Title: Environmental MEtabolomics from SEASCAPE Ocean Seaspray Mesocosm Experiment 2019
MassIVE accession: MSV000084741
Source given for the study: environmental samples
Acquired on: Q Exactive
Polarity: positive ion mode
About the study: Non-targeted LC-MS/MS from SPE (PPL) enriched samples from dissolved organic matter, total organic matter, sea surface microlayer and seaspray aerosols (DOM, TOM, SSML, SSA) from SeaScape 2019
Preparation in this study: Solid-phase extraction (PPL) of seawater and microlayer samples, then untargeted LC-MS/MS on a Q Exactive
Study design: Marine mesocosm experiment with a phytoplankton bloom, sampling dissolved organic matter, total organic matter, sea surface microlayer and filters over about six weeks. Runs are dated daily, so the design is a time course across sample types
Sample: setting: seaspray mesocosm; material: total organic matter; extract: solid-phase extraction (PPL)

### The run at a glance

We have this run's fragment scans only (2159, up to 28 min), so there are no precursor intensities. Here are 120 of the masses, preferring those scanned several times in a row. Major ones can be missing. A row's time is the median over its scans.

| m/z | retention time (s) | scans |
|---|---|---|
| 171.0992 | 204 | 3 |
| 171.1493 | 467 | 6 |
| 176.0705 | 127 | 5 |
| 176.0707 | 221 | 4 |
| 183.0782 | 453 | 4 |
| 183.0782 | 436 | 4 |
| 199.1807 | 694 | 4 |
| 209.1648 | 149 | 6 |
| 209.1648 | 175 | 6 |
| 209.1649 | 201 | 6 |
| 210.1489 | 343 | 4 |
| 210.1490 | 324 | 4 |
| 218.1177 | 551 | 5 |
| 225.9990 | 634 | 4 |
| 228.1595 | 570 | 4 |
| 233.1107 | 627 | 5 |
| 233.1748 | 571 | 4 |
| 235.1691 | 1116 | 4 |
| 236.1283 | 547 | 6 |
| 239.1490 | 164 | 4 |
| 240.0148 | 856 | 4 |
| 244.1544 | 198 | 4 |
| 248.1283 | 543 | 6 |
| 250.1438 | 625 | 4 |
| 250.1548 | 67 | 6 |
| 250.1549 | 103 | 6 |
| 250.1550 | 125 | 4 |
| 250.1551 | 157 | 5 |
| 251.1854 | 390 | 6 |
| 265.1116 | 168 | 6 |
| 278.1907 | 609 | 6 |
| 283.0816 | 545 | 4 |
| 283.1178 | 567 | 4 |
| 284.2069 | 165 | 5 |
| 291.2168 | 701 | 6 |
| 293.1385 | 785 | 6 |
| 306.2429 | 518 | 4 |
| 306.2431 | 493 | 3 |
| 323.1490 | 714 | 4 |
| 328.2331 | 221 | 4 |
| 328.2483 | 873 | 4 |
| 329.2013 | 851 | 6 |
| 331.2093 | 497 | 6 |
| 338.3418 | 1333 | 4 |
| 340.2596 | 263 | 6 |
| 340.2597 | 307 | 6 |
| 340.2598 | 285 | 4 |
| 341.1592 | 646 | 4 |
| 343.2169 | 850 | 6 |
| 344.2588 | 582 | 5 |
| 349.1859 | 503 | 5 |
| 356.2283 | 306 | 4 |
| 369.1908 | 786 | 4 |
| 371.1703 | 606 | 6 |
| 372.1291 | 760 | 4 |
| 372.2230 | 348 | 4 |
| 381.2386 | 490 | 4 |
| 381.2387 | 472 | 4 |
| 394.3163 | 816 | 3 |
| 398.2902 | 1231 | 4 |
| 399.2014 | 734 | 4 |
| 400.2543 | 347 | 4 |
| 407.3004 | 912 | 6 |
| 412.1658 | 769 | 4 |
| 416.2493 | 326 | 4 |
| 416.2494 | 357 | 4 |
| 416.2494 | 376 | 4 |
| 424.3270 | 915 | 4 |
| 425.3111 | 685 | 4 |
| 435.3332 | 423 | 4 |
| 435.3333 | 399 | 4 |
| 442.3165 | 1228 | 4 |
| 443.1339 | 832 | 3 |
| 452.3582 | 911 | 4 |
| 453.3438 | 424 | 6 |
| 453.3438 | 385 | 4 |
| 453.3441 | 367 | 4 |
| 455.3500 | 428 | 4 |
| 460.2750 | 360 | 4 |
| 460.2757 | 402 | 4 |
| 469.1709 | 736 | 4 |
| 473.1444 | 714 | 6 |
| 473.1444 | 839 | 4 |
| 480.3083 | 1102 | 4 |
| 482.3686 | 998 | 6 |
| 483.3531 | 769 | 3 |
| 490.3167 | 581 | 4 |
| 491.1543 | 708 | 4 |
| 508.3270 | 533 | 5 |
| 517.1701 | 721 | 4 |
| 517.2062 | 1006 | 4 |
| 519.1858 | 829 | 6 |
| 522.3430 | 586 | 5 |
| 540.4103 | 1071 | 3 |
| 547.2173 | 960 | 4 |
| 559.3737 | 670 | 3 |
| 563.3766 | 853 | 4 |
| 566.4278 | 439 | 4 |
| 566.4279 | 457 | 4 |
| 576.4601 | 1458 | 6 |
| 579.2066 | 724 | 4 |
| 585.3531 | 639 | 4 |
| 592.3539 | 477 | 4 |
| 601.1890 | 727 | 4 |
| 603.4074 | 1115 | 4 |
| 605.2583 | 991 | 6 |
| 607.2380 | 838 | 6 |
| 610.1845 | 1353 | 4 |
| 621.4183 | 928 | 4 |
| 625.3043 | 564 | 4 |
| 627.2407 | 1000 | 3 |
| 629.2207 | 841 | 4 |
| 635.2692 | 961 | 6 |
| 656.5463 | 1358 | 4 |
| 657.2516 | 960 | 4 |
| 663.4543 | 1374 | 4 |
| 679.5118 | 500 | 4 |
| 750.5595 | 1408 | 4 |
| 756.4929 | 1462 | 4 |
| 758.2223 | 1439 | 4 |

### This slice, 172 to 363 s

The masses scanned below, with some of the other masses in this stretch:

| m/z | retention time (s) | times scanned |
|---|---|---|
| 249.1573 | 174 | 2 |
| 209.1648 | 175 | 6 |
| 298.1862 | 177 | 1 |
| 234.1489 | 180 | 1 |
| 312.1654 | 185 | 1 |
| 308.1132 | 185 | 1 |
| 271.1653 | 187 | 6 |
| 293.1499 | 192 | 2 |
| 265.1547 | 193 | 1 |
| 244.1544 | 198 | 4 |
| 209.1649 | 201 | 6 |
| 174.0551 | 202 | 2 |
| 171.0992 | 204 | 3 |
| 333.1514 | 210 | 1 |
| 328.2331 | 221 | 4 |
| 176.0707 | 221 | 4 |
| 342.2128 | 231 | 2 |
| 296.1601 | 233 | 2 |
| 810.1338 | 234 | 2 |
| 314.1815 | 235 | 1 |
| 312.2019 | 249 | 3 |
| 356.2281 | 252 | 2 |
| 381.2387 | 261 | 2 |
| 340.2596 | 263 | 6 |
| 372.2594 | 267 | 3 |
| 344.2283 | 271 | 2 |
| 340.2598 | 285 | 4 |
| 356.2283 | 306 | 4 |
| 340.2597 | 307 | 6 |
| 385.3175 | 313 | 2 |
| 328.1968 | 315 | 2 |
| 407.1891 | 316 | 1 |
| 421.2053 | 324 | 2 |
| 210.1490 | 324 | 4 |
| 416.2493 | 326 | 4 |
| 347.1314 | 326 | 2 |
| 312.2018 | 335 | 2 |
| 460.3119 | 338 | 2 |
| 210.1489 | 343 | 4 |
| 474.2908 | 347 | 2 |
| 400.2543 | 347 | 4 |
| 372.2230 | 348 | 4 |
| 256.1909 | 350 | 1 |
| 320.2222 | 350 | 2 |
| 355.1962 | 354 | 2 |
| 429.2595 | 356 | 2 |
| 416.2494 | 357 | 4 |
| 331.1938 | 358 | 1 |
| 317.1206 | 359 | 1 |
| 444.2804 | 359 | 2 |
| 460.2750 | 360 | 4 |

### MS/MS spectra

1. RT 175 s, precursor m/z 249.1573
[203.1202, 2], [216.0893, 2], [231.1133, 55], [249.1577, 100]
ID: Ion formula C12H22N2NaO2+; adduct and structure open. This ion alone may not settle the call.

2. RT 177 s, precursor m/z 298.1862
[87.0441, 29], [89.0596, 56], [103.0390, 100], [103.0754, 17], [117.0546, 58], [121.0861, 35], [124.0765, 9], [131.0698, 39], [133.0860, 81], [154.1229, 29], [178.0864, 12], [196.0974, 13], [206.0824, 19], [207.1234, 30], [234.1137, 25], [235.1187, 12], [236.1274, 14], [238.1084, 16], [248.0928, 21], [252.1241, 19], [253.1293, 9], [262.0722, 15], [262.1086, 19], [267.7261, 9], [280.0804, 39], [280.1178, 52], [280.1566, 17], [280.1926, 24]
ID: Ion formula C12H28NO7+; adduct and structure open. This scan alone may not settle the call. (p = 0.94).
Annotated peaks: m/z 87.0441 C4H7O2+; m/z 89.0596 C4H9O2+; m/z 103.0390 C4H7O3+; m/z 103.0754 C5H11O2+; m/z 117.0546 C5H9O3+; m/z 121.0861 C5H13O3+; m/z 131.0698 C6H11O3+; m/z 133.0860 C6H13O3+; m/z 154.1229 C9H16NO+; m/z 196.0974 C10H14NO3+; m/z 207.1234 C9H19O5+ loss of C3H9NO2

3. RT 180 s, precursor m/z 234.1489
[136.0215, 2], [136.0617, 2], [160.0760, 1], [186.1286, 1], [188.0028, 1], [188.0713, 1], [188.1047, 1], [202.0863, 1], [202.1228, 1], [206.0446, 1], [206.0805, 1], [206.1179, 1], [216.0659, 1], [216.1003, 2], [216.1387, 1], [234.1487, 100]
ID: Ion formula C14H20NO2+; adduct and structure open. This scan alone may not settle the call.

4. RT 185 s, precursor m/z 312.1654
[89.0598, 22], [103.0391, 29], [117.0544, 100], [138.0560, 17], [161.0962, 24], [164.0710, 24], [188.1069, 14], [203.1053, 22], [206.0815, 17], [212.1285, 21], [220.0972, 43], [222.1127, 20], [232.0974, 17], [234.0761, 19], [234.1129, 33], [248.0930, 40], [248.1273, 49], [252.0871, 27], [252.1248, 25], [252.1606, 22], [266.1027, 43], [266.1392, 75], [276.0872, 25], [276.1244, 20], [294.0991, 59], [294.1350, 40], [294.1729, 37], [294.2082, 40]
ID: Best ion formula, uncertain: C12H26NO8+. The call may need more than this one scan.

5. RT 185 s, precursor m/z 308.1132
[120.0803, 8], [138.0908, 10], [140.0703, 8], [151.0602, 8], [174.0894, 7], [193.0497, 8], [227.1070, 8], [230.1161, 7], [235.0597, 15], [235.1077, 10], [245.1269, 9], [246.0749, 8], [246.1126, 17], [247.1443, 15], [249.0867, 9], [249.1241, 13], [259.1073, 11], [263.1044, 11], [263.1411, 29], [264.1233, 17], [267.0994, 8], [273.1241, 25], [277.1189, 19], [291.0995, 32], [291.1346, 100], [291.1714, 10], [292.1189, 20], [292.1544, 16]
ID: Reads as metal adduct ion. (p = 0.61)

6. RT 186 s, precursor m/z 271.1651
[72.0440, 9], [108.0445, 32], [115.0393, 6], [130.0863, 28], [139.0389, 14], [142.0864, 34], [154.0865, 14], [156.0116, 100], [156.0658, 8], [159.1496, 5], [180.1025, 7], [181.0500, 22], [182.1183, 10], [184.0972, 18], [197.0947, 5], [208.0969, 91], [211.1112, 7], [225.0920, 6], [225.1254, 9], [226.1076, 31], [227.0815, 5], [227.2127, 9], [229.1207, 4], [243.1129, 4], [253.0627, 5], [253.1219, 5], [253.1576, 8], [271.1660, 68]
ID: Best ion formula, uncertain: C13H23N2O4+. This scan alone may not settle the call. (p = 0.89).
Annotated peaks: m/z 72.0440 C3H6NO+; m/z 108.0445 C6H6NO+; m/z 115.0393 C5H7O3+; m/z 130.0863 C6H12NO2+; m/z 139.0389 C7H7O3+; m/z 142.0864 C7H12NO2+; m/z 154.0865 C8H12NO2+; m/z 156.0658 C7H10NO3+; m/z 159.1496 C8H19N2O+; m/z 180.1025 C10H14NO2+ loss of C3H9NO2; m/z 182.1183 C10H16NO2+ loss of C3H7NO2; m/z 184.0972 C9H14NO3+ loss of C4H9NO; m/z 208.0969 C11H14NO3+; m/z 226.1076 C11H16NO4+ loss of C2H7N; m/z 271.1660 C13H23N2O4+ precursor
Ranked candidates for C13H22N2O4 [M+H]+: 2,4-diacetyl-N,N'-diethylpentanediamide, CCNC(=O)C(CC(C(C)=O)C(=O)NCC)C(C)=O 5%; CN(C)C(=O)CC(=O)CCCC(=O)CC(=O)N(C)C (in silico) 5%; something else 90%

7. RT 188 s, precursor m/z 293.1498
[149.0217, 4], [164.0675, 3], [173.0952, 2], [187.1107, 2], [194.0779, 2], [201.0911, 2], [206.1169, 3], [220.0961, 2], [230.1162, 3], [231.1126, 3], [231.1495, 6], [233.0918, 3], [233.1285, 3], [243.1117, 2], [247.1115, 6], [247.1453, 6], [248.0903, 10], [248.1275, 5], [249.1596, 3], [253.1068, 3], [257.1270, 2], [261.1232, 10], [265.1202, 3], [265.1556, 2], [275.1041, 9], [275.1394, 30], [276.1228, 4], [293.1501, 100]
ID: Ion formula C15H21N2O4+; adduct and structure open. (p = 0.98).
Annotated peaks: m/z 173.0952 C12H13O+; m/z 187.1107 C13H15O+; m/z 201.0911 C13H13O2+ loss of C2H8N2O2; m/z 206.1169 C12H16NO2+ loss of C3H5NO2; m/z 220.0961 C12H14NO3+ loss of C3H7NO; m/z 231.1126 C13H15N2O2+ loss of C2H6O2; m/z 231.1495 C14H19N2O+ loss of CH2O3; m/z 233.0918 C12H13N2O3+ loss of C3H8O; m/z 233.1285 C13H17N2O2+ loss of C2H4O2; m/z 248.1275 C14H18NO3+ loss of CH3NO; m/z 249.1596 C14H21N2O2+ loss of CO2; m/z 261.1232 C14H17N2O3+ loss of CH4O; m/z 275.1394 C15H19N2O3+ loss of H2O; m/z 276.1228 C15H18NO4+ loss of NH3; m/z 293.1501 C15H21N2O4+ precursor

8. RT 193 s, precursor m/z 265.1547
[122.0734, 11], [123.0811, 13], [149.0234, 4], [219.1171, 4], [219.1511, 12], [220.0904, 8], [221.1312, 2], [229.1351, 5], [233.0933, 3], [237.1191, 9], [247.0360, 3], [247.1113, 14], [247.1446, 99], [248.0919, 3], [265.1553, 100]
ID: Ion formula C14H21N2O3+; adduct and structure open. (p = 1.00).
Annotated peaks: m/z 122.0734 C8H10O+•; m/z 123.0811 C8H11O+; m/z 247.1446 C14H19N2O2+ loss of H2O; m/z 265.1553 C14H21N2O3+ precursor
Ranked candidates for C14H20N2O3 [M+H]+: CC(C)C(NC(=O)CNCc1ccccc1)C(=O)O 5%; Phenylalanylvaline, CC(C)C(NC(=O)C(N)Cc1ccccc1)C(=O)O 4%; Valylphenylalanine, CC(C)C(N)C(=O)NC(Cc1ccccc1)C(=O)O 4%; something else 87%

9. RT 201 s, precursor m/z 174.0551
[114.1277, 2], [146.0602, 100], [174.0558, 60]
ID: Ion C10H8NO2+, likely [M+H]+ of C10H7NO2; structure open. (p = 0.95).
Annotated peaks: m/z 146.0602 C9H8NO+ loss of CO; m/z 174.0558 C10H8NO2+ precursor
Ranked candidates for C10H7NO2 [M+H]+: 2-quinolinecarboxylic acid, O=C(O)c1ccc2ccccc2n1 36%; N-Phenylmaleimide, O=C1C=CC(=O)N1c1ccccc1 8%; isoquinoline-3-carboxylic acid, O=C(O)c1cc2ccccc2cn1 3%; something else 53%

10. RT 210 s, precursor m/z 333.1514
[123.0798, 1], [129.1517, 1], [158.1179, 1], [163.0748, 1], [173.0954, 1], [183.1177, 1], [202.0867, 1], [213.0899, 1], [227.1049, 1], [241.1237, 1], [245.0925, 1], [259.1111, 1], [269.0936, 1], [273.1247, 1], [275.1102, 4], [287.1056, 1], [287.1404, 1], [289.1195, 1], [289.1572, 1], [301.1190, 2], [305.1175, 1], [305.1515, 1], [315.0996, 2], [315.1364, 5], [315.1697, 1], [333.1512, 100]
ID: Reads as metal adduct ion. (p = 0.53)

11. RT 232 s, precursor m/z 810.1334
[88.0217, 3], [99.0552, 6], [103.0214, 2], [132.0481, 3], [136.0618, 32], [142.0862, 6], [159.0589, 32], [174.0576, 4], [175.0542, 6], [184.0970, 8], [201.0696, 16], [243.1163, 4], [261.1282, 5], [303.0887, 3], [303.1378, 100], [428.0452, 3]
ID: [M+H]+ of C23H38N7O17P3S, probably Acetyl-CoA, CC(=O)SCCNC(=O)CCNC(=O)C(O)C(C)(C)COP(=O)(O)OP(=O)(O)OCC1OC(n2cnc3c(N)ncnc32)C(O)C1OP(=O)(O)O. (p = 0.82). Class: Fatty Acyls.
Annotated peaks: m/z 99.0552 C4H7N2O+; m/z 136.0618 C5H6N5+ protonated adenine; m/z 142.0862 C7H12NO2+; m/z 159.0589 C6H11N2OS+
Ranked candidates for C23H38N7O17P3S [M+H]+: Acetyl-CoA, CC(=O)SCCNC(=O)CCNC(=O)C(O)C(C)(C)COP(=O)(O)OP(=O)(O)OCC1OC(n2cnc3c(N)ncnc32)C(O)C1OP(=O)(O)O 82%; something else 18%

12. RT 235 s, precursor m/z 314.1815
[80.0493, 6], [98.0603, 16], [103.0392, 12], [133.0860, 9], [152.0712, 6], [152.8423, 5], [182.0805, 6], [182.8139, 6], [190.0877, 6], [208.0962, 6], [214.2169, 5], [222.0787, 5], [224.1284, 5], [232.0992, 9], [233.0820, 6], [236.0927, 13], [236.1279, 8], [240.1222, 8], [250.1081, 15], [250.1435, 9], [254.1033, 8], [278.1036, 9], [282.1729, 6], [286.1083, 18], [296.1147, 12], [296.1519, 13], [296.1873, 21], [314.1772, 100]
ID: Low-mass fragments fit 133.0860 C6H13O3+, 103.0392 C4H7O3+, 98.0603 C5H8NO+, 80.0493 C5H6N+. Possible markers: 133.0860 (polyethylene glycol unit). Formula: undetermined. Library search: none.

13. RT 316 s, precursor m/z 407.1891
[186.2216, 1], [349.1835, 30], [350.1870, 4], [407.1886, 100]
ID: Best ion formula, uncertain: C16H32NaO10+. (p = 0.83).
Annotated peaks: m/z 349.1835 C14H30NaO8+ loss of C2H2O2; m/z 407.1886 C16H32NaO10+ precursor

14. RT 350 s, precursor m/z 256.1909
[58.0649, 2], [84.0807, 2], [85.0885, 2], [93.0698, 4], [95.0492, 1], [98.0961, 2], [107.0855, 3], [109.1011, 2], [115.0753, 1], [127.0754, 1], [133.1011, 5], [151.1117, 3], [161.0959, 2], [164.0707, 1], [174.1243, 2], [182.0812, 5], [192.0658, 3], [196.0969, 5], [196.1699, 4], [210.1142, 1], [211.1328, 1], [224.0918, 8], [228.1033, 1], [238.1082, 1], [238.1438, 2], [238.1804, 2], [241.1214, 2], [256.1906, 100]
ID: Mass differences fit H2O to 238.1804, C2H7N to 211.1328, C2H4O2 to 196.1699. Low-mass fragments fit 151.1117 C10H15O+, 127.0754 C7H11O2+, 115.0753 C6H11O2+, 109.1011 C8H13+, 107.0855 C8H11+, 98.0961 C6H12N+, 95.0492 C6H7O+, 93.0698 C7H9+, 84.0807 C5H10N+, 58.0649 C3H8N+. Possible markers: 84.0807 (lysine or pipecolate immonium). Formula: undetermined. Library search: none.

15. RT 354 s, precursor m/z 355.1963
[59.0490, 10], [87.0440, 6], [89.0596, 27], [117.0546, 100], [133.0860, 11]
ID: [M+H]+ of C15H30O9; best candidate, uncertain: COC(=O)COCCOCCOCCOCCOCCOCCO. (p = 0.62). Class: Carboxylic acids and derivatives.
Annotated peaks: m/z 59.0490 C3H7O+; m/z 87.0440 C4H7O2+; m/z 89.0596 C4H9O2+; m/z 117.0546 C5H9O3+; m/z 133.0860 C6H13O3+
Ranked candidates for C15H30O9 [M+H]+: COC(=O)COCCOCCOCCOCCOCCOCCO 62%; something else 38%

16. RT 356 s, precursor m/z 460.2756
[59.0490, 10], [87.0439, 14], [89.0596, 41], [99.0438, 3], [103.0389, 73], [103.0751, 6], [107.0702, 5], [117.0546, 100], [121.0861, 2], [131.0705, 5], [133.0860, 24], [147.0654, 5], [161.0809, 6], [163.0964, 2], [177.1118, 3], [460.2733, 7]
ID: [M+NH4]+ of C19H38O11, probably COC(=O)COCCOCCOCCOCCOCCOCCOCCOCCO. (p = 0.71). Class: Carboxylic acids and derivatives.
Annotated peaks: m/z 59.0490 C3H7O+; m/z 87.0439 C4H7O2+; m/z 89.0596 C4H9O2+; m/z 103.0389 C4H7O3+; m/z 103.0751 C5H11O2+; m/z 107.0702 C4H11O3+; m/z 117.0546 C5H9O3+; m/z 131.0705 C6H11O3+; m/z 133.0860 C6H13O3+; m/z 147.0654 C6H11O4+; m/z 161.0809 C7H13O4+; m/z 460.2733 C19H42NO11+ precursor
Ranked candidates for C19H38O11 [M+NH4]+: COC(=O)COCCOCCOCCOCCOCCOCCOCCOCCO 71%; O=C(O)CCOCCOCCOCCOCCOCCOCCOCCOCCO 5%; something else 24%

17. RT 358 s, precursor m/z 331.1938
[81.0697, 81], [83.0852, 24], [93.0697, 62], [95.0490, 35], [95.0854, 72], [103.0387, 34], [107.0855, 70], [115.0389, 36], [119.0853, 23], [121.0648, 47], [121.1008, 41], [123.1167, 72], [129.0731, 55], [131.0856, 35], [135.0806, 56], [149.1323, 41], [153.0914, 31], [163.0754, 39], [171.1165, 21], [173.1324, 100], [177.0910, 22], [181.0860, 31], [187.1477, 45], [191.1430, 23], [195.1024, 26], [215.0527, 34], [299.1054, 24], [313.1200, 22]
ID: Low-mass fragments fit 173.1324 C13H17+, 171.1165 C13H15+, 153.0914 C9H13O2+, 149.1323 C11H17+, 131.0856 C10H11+, 123.1167 C9H15+, 121.1008 C9H13+, 121.0648 C8H9O+, 119.0853 C9H11+, 115.0389 C5H7O3+, 107.0855 C8H11+, 103.0387 C4H7O3+, 95.0854 C7H11+, 95.0490 C6H7O+, 93.0697 C7H9+, 83.0852 C6H11+, 81.0697 C6H9+. Formula candidates: C17H31O4S+ 0.45. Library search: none.

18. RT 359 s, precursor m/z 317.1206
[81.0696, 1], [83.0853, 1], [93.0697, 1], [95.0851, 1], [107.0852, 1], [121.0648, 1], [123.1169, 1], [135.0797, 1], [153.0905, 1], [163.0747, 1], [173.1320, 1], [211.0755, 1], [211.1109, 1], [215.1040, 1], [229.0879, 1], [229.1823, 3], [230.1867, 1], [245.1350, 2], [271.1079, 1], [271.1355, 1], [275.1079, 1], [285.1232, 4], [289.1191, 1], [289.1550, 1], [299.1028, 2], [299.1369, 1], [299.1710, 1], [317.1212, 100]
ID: Low-mass fragments fit 173.1320 C13H17+, 123.1169 C9H15+, 121.0648 C8H9O+, 107.0852 C8H11+, 95.0851 C7H11+, 93.0697 C7H9+, 83.0853 C6H11+, 81.0696 C6H9+. Formula: undetermined. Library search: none.

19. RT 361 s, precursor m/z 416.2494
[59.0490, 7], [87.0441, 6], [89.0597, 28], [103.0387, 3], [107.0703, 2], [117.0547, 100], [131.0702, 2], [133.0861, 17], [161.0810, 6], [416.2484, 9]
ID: [M+NH4]+ of C17H34O10, probably COC(=O)COCCOCCOCCOCCOCCOCCOCCO. (p = 0.70). Class: Carboxylic acids and derivatives.
Annotated peaks: m/z 59.0490 C3H7O+; m/z 87.0441 C4H7O2+; m/z 89.0597 C4H9O2+; m/z 117.0547 C5H9O3+; m/z 133.0861 C6H13O3+; m/z 161.0810 C7H13O4+; m/z 416.2484 C17H38NO10+ precursor
Ranked candidates for C17H34O10 [M+NH4]+: COC(=O)COCCOCCOCCOCCOCCOCCOCCO 70%; O=C(O)CCOCCOCCOCCOCCOCCOCCOCCO 4%; something else 26%

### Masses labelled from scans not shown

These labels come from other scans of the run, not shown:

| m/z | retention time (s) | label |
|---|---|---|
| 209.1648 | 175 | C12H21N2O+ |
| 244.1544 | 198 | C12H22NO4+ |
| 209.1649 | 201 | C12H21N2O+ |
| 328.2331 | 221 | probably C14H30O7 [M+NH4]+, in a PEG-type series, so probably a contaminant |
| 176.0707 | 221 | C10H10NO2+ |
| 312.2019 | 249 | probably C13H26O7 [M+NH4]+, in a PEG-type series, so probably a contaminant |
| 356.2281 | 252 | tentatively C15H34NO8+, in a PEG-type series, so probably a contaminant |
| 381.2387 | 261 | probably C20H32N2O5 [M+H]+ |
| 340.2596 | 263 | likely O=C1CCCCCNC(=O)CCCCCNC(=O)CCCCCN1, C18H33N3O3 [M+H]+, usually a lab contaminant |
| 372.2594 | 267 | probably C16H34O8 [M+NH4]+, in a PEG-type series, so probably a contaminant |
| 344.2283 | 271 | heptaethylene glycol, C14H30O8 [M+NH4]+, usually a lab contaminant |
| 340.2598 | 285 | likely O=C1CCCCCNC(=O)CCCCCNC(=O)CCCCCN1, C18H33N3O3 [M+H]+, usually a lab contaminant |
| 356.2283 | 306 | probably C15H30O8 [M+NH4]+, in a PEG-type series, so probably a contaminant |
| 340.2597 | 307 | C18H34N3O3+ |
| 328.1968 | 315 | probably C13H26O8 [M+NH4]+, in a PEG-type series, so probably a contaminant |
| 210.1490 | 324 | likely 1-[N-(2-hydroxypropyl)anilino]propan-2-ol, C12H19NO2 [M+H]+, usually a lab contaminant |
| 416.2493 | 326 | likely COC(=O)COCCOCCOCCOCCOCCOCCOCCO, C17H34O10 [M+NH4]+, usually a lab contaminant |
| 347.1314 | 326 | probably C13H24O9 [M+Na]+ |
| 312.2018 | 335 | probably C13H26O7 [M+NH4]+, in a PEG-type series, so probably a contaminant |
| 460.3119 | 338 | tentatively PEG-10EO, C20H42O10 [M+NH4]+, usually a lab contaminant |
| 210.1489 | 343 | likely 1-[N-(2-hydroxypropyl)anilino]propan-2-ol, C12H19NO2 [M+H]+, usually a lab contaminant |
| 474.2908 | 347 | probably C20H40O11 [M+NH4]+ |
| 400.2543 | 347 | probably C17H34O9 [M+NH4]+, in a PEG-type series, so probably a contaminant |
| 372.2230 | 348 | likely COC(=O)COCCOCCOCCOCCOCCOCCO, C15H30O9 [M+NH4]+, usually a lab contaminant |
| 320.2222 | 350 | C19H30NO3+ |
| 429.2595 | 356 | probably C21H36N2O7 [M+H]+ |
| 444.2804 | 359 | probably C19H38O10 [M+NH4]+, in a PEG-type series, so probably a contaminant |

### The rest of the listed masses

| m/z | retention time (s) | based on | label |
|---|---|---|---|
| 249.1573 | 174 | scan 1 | probably C12H22N2NaO2+ |
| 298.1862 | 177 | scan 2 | probably C12H28NO7+ |
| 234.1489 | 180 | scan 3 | probably C14H20NO2+ |
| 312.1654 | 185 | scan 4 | tentatively C12H26NO8+ |
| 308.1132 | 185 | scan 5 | probably a metal adduct ion |
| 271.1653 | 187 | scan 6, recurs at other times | tentatively C13H23N2O4+ (perhaps background, or a peak's tail) |
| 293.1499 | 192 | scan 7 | C15H21N2O4+ |
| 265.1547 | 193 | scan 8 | C14H21N2O3+ |
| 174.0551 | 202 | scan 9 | probably C10H7NO2 [M+H]+ |
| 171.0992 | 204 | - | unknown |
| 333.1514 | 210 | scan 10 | probably a metal adduct ion |
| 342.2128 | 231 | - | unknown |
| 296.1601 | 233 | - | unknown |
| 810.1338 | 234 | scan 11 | likely Acetyl-CoA, C23H38N7O17P3S [M+H]+ |
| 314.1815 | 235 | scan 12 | unknown |
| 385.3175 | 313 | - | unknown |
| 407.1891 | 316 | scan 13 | tentatively C16H32NaO10+ |
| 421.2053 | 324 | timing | probably [M+Na]+ of the molecule that gives 416.2493 (likely COC(=O)COCCOCCOCCOCCOCCOCCOCCO), usually a lab contaminant |
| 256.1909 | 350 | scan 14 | unknown |
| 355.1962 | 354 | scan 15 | tentatively COC(=O)COCCOCCOCCOCCOCCOCCO, C15H30O9 [M+H]+, usually a lab contaminant |
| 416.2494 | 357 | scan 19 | likely COC(=O)COCCOCCOCCOCCOCCOCCOCCO, C17H34O10 [M+NH4]+, usually a lab contaminant |
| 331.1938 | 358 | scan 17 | unknown |
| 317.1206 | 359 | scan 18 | unknown |
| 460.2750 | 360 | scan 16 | likely COC(=O)COCCOCCOCCOCCOCCOCCOCCOCCO, C19H38O11 [M+NH4]+, usually a lab contaminant |

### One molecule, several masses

- At 326 s, 2 masses probably come from one molecule, likely COC(=O)COCCOCCOCCOCCOCCOCCOCCO (C17H34O10), usually a lab contaminant: 416.2493 [M+NH4]+ and 421.2053 [M+Na]+.